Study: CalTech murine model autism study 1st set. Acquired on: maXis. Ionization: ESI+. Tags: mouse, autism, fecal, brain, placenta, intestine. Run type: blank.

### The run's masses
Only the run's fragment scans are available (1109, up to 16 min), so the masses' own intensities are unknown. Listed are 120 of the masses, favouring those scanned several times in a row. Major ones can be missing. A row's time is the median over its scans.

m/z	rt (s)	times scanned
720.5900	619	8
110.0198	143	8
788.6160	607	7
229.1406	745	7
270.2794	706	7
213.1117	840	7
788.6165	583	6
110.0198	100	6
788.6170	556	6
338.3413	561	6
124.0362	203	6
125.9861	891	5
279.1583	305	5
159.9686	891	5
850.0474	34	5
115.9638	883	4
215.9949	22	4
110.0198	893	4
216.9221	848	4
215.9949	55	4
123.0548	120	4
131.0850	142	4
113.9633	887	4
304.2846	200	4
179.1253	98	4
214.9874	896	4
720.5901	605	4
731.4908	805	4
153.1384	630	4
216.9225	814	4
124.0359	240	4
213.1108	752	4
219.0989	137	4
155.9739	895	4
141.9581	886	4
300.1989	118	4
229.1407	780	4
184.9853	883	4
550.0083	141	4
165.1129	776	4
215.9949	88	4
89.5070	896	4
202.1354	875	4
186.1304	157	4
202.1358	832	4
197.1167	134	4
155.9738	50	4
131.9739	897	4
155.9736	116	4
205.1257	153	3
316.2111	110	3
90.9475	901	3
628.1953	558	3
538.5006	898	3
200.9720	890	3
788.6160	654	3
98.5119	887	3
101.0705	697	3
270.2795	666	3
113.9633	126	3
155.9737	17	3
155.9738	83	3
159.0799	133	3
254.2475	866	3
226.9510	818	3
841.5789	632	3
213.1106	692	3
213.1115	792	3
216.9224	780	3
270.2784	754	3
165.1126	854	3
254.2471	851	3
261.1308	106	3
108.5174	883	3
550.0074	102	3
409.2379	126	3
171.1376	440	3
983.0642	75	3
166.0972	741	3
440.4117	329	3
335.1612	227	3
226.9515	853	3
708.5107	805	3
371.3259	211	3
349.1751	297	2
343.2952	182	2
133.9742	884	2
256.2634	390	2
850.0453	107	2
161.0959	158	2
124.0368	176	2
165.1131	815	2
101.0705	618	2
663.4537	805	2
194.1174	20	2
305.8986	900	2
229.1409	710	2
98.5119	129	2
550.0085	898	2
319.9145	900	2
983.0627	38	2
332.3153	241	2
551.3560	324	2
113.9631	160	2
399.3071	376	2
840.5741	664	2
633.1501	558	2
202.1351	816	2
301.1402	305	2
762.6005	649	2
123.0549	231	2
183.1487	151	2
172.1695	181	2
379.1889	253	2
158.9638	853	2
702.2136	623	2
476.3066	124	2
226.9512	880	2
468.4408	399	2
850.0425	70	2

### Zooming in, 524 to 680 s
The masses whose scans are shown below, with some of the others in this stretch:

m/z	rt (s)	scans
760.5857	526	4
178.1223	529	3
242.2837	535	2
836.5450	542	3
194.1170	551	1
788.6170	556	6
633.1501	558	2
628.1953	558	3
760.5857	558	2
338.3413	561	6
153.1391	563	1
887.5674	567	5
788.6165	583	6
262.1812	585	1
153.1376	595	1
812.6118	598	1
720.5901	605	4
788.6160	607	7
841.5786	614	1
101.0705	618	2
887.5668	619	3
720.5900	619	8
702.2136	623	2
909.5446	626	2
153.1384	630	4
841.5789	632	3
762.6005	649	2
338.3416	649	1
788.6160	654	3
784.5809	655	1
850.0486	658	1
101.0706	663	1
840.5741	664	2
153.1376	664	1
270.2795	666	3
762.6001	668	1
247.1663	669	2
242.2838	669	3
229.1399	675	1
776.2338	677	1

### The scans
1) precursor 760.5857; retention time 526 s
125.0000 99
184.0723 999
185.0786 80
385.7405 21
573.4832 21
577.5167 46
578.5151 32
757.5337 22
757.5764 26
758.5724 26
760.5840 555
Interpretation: phosphatidylcholine; PC 34:1; C42H82NO8P; [M+H]+. Sum composition; the individual chains are not resolved.
Fragment ions:
  m/z 125.0000 C2H6O4P+
  m/z 184.0723 C5H15NO4P+
  m/z 577.5167 C37H69O4+
  m/z 760.5840 C42H83NO8P+ precursor

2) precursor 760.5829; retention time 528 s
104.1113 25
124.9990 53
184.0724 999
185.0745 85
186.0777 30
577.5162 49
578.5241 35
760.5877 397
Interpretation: Lipid: PC 34:1 (C42H82NO8P, [M+H]+).
Fragment ions:
  m/z 124.9990 C2H6O4P+
  m/z 184.0724 C5H15NO4P+
  m/z 577.5162 C37H69O4+
  m/z 760.5877 C42H83NO8P+ precursor

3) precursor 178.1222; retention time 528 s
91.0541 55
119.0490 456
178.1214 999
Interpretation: Ion formula C11H16NO+; adduct and structure open. Estimated probability 1.00.
Fragment ions:
  m/z 91.0541 C7H7+
  m/z 119.0490 C8H7O+
  m/z 178.1214 C11H16NO+ precursor

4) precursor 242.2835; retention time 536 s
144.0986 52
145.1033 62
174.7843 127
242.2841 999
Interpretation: Best ion formula, uncertain: C16H36N+.

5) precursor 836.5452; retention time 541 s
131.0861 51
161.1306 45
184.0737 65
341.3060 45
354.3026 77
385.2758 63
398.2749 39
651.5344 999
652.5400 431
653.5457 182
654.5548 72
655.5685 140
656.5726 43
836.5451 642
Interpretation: [M+H]+ of PS 40:6, C46H78NO10P (rule-based lipid annotation).
Fragment ions:
  m/z 131.0861 C10H11+
  m/z 655.5685 C43H75O4+
  m/z 836.5451 C46H79NO10P+ precursor

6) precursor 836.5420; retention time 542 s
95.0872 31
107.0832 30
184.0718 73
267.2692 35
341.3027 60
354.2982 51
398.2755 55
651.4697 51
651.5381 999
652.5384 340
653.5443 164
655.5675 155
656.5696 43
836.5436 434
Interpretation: phosphatidylserine; PS 40:6; C46H78NO10P; [M+H]+.
Fragment ions:
  m/z 341.3027 C21H41O3+
  m/z 354.2982 C21H40NO3+
  m/z 651.4697 C38H68O6P+
  m/z 652.5384 C39H75NO4P+
  m/z 655.5675 C43H75O4+
  m/z 836.5436 C46H79NO10P+ precursor

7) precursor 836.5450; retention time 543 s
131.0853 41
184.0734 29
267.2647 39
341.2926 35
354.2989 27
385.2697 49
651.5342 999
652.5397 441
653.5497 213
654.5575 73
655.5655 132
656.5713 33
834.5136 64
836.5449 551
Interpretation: PS 40:6, C46H78NO10P, [M+H]+; phosphatidylserine by its class-specific fragments. Sum composition; the individual chains are not resolved.
Fragment ions:
  m/z 131.0853 C10H11+
  m/z 653.5497 C43H73O4+
  m/z 655.5655 C43H75O4+
  m/z 836.5449 C46H79NO10P+ precursor

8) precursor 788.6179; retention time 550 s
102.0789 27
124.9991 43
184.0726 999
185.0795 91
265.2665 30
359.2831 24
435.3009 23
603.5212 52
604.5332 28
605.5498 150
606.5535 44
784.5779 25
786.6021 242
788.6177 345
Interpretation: Fragments are those of a phosphatidylcholine. Mass fits PC 36:1, C44H86NO8P, as [M+H]+.
Fragment ions:
  m/z 124.9991 C2H6O4P+
  m/z 184.0726 C5H15NO4P+
  m/z 185.0795 C9H13O4+
  m/z 605.5498 C39H73O4+
  m/z 788.6177 C44H87NO8P+ precursor

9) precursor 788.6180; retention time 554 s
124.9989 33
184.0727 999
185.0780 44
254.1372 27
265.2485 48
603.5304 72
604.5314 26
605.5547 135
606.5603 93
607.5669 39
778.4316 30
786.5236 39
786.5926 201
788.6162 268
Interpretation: Fragments are those of a phosphatidylcholine. Mass fits PC 36:1, C44H86NO8P, as [M+H]+. Sum composition; the individual chains are not resolved.
Fragment ions:
  m/z 184.0727 C5H15NO4P+
  m/z 603.5304 C39H71O4+
  m/z 605.5547 C42H71NO+•
  m/z 788.6162 C44H87NO8P+ precursor

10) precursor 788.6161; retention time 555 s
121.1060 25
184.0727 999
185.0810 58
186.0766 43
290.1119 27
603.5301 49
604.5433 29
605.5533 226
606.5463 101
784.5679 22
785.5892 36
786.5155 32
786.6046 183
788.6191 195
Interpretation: [M+H]+ of PC 36:1, C44H86NO8P (rule-based lipid annotation). Sum composition; the individual chains are not resolved.
Fragment ions:
  m/z 184.0727 C5H15NO4P+
  m/z 185.0810 C9H13O4+
  m/z 603.5301 C39H71O4+
  m/z 605.5533 C42H71NO+•
  m/z 606.5463 C38H72NO4+
  m/z 788.6191 C44H87NO8P+ precursor

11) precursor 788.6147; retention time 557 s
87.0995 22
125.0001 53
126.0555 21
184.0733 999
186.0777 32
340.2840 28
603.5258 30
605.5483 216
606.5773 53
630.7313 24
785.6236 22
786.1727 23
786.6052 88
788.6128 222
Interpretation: Fragments are those of a phosphatidylcholine. Mass fits PC 36:1, C44H86NO8P, as [M+H]+.
Fragment ions:
  m/z 125.0001 C2H6O4P+
  m/z 184.0733 C5H15NO4P+
  m/z 605.5483 C39H73O4+
  m/z 606.5773 C39H76NO3+
  m/z 788.6128 C44H87NO8P+ precursor

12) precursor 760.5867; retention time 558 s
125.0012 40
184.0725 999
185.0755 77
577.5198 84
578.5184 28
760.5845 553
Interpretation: Lipid: PC 34:1 (C42H82NO8P, [M+H]+). Sum composition; the individual chains are not resolved.
Fragment ions:
  m/z 184.0725 C5H15NO4P+
  m/z 760.5845 C42H83NO8P+ precursor

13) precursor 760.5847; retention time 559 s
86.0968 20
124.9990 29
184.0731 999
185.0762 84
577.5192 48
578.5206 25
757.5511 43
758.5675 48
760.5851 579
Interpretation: Lipid: PC 34:1 (C42H82NO8P, [M+H]+).
Fragment ions:
  m/z 184.0731 C5H15NO4P+
  m/z 577.5192 C37H69O4+
  m/z 760.5851 C42H83NO8P+ precursor

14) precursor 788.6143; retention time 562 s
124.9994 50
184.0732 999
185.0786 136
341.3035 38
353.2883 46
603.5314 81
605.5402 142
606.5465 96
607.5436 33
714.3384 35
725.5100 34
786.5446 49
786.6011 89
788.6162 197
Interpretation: PC 36:1, C44H86NO8P, [M+H]+; phosphatidylcholine by its class-specific fragments. Sum composition; the individual chains are not resolved.
Fragment ions:
  m/z 124.9994 C2H6O4P+
  m/z 184.0732 C5H15NO4P+
  m/z 603.5314 C39H71O4+
  m/z 606.5465 C38H72NO4+
  m/z 788.6162 C44H87NO8P+ precursor

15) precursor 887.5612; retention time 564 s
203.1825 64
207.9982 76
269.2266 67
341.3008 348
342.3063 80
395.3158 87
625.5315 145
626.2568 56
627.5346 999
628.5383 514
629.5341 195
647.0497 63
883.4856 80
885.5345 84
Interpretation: Likely formula C47H83O13P ([M+H]+, ion C47H84O13P+). Estimated probability 0.93. Class: Glycerophospholipids.
Fragment ions:
  m/z 269.2266 C20H29+
  m/z 395.3158 C24H43O4+
  m/z 627.5346 C41H71O4+
  m/z 628.5383 C41H72O4+•
  m/z 629.5341 C37H73O7+

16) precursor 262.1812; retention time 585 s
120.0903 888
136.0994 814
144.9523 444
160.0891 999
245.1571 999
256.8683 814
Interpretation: Best ion formula, uncertain: C16H24NO2+. A better scan would help confirm this.

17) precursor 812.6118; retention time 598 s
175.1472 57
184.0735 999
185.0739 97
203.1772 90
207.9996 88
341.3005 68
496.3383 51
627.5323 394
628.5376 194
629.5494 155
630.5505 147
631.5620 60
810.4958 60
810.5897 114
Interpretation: Likely formula C46H86NO8P ([M+H]+, ion C46H87NO8P+). Estimated probability 0.78. Class: Glycerophospholipids.
Fragment ions:
  m/z 175.1472 C13H19+
  m/z 184.0735 C5H15NO4P+
  m/z 203.1772 C15H23+
  m/z 207.9996 C5H7NO6P+
  m/z 496.3383 C24H51NO7P+
  m/z 627.5323 C41H71O4+
  m/z 629.5494 C41H73O4+
  m/z 631.5620 C41H75O4+

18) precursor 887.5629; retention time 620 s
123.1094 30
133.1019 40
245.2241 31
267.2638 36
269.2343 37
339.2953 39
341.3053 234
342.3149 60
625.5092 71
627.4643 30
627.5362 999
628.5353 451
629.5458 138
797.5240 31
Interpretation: Likely formula C47H83O13P ([M+H]+, ion C47H84O13P+). Estimated probability 0.94. Class: Glycerophospholipids.
Fragment ions:
  m/z 133.1019 C10H13+
  m/z 341.3053 C21H41O3+
  m/z 627.5362 C41H71O4+
  m/z 629.5458 C41H73O4+

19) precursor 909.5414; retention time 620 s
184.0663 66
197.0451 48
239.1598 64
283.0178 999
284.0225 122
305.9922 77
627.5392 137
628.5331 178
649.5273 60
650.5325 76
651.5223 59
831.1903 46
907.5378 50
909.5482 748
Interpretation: Likely formula C47H83O13P ([M+Na]+, ion C47H83NaO13P+). Estimated probability 0.74. Class: Glycerophospholipids.
Fragment ions:
  m/z 197.0451 C9H9O5+
  m/z 239.1598 C12H24NaO3+
  m/z 283.0178 C6H13NaO9P+
  m/z 627.5392 C36H77NaO4P+
  m/z 909.5482 C47H83NaO13P+ precursor

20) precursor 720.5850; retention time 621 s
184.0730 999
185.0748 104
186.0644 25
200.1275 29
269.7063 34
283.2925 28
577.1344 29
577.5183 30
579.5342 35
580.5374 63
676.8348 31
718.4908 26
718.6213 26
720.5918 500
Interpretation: Level 3: PC O-32:0 | C40H82NO7P | [M+H]+. Sum composition; the individual chains are not resolved.
Fragment ions:
  m/z 184.0730 C5H15NO4P+
  m/z 720.5918 C40H83NO7P+ precursor

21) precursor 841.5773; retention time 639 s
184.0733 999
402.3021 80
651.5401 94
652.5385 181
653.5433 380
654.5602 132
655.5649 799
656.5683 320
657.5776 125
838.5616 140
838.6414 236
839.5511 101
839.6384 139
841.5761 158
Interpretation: A weak lead: PS 40:4, C46H82NO10P, [M+H]+. The selected precursor is its M+1 isotope peak. Estimated probability 0.64.

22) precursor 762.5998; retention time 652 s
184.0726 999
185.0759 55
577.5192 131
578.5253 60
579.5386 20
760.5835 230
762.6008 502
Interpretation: PC 34:0, C42H84NO8P, [M+H]+; phosphatidylcholine by its class-specific fragments. Only the total of carbons and double bonds is known.
Fragment ions:
  m/z 184.0726 C5H15NO4P+
  m/z 577.5192 C37H69O4+
  m/z 762.6008 C42H85NO8P+ precursor

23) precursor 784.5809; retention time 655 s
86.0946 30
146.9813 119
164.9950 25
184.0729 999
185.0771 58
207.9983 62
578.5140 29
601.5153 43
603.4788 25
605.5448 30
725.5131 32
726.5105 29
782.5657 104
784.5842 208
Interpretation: Ion formula C42H84NNaO8P+; adduct and structure open. Estimated probability 0.92. Class: Glycerophospholipids. This ion alone may not settle the call.
Fragment ions:
  m/z 146.9813 C2H5NaO4P+
  m/z 784.5842 C42H84NNaO8P+ precursor

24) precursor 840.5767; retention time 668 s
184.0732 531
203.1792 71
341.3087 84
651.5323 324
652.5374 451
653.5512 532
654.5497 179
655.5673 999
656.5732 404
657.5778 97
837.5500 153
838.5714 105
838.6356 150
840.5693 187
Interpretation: Probably PS 40:4, C46H82NO10P, as [M+H]+. Estimated probability 0.86.
Fragment ions:
  m/z 184.0732 C5H15NO4P+
  m/z 203.1792 C15H23+
  m/z 653.5512 C43H73O4+
  m/z 655.5673 C43H75O4+
  m/z 840.5693 C46H83NO10P+ precursor

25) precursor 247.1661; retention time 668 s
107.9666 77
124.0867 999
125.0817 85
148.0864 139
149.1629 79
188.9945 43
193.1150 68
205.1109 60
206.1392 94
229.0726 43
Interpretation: Best ion formula, uncertain: C12H19N6+. A better scan would help confirm this. Estimated probability 0.87.
Fragment ions:
  m/z 124.0867 C6H10N3+
  m/z 125.0817 C5H9N4+
  m/z 148.0864 C8H10N3+
  m/z 206.1392 C10H16N5+

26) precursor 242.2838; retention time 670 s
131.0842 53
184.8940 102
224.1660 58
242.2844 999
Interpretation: Best ion formula, uncertain: C16H36N+.

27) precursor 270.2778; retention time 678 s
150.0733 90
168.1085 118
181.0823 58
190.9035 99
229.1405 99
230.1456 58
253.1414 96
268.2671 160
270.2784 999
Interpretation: Best ion formula, uncertain: C17H36NO+. A better scan would help confirm this.

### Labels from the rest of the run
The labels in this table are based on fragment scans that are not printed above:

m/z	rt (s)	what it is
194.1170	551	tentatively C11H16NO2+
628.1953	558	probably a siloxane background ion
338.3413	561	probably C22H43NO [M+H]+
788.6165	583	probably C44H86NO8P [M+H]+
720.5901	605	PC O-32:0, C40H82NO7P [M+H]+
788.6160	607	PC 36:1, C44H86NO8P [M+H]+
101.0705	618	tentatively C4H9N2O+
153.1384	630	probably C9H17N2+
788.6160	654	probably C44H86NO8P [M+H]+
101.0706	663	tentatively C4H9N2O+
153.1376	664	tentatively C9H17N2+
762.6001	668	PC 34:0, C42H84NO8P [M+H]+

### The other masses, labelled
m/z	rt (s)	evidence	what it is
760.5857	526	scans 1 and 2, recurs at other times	PC 34:1, C42H82NO8P [M+H]+ (perhaps background, or a peak's tail)
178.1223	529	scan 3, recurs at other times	C11H16NO+ (perhaps background, or a peak's tail)
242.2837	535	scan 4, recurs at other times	tentatively C16H36N+ (perhaps background, or a peak's tail)
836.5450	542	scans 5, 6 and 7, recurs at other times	PS 40:6, C46H78NO10P [M+H]+ (perhaps background, or a peak's tail)
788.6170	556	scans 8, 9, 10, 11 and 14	PC 36:1, C44H86NO8P [M+H]+
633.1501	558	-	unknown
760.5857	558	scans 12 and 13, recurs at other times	PC 34:1, C42H82NO8P [M+H]+ (perhaps background, or a peak's tail)
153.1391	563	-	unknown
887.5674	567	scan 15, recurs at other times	probably C47H83O13P [M+H]+ (perhaps background, or a peak's tail)
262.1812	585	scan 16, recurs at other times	tentatively C16H24NO2+ (perhaps background, or a peak's tail)
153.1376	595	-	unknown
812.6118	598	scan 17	probably C46H86NO8P [M+H]+
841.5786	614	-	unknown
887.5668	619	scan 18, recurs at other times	probably C47H83O13P [M+H]+ (perhaps background, or a peak's tail)
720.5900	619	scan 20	PC O-32:0, C40H82NO7P [M+H]+
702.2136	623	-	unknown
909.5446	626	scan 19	probably C47H83O13P [M+Na]+
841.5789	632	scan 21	perhaps an isotope peak of C46H83NO10P+
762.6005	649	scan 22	PC 34:0, C42H84NO8P [M+H]+
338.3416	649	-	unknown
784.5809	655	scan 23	probably C42H84NNaO8P+
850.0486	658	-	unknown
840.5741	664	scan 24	likely PS 40:4, C46H82NO10P [M+H]+
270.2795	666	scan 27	tentatively C17H36NO+
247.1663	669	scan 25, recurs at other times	tentatively C12H19N6+ (perhaps background, or a peak's tail)
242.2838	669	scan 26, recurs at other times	tentatively C16H36N+ (perhaps background, or a peak's tail)
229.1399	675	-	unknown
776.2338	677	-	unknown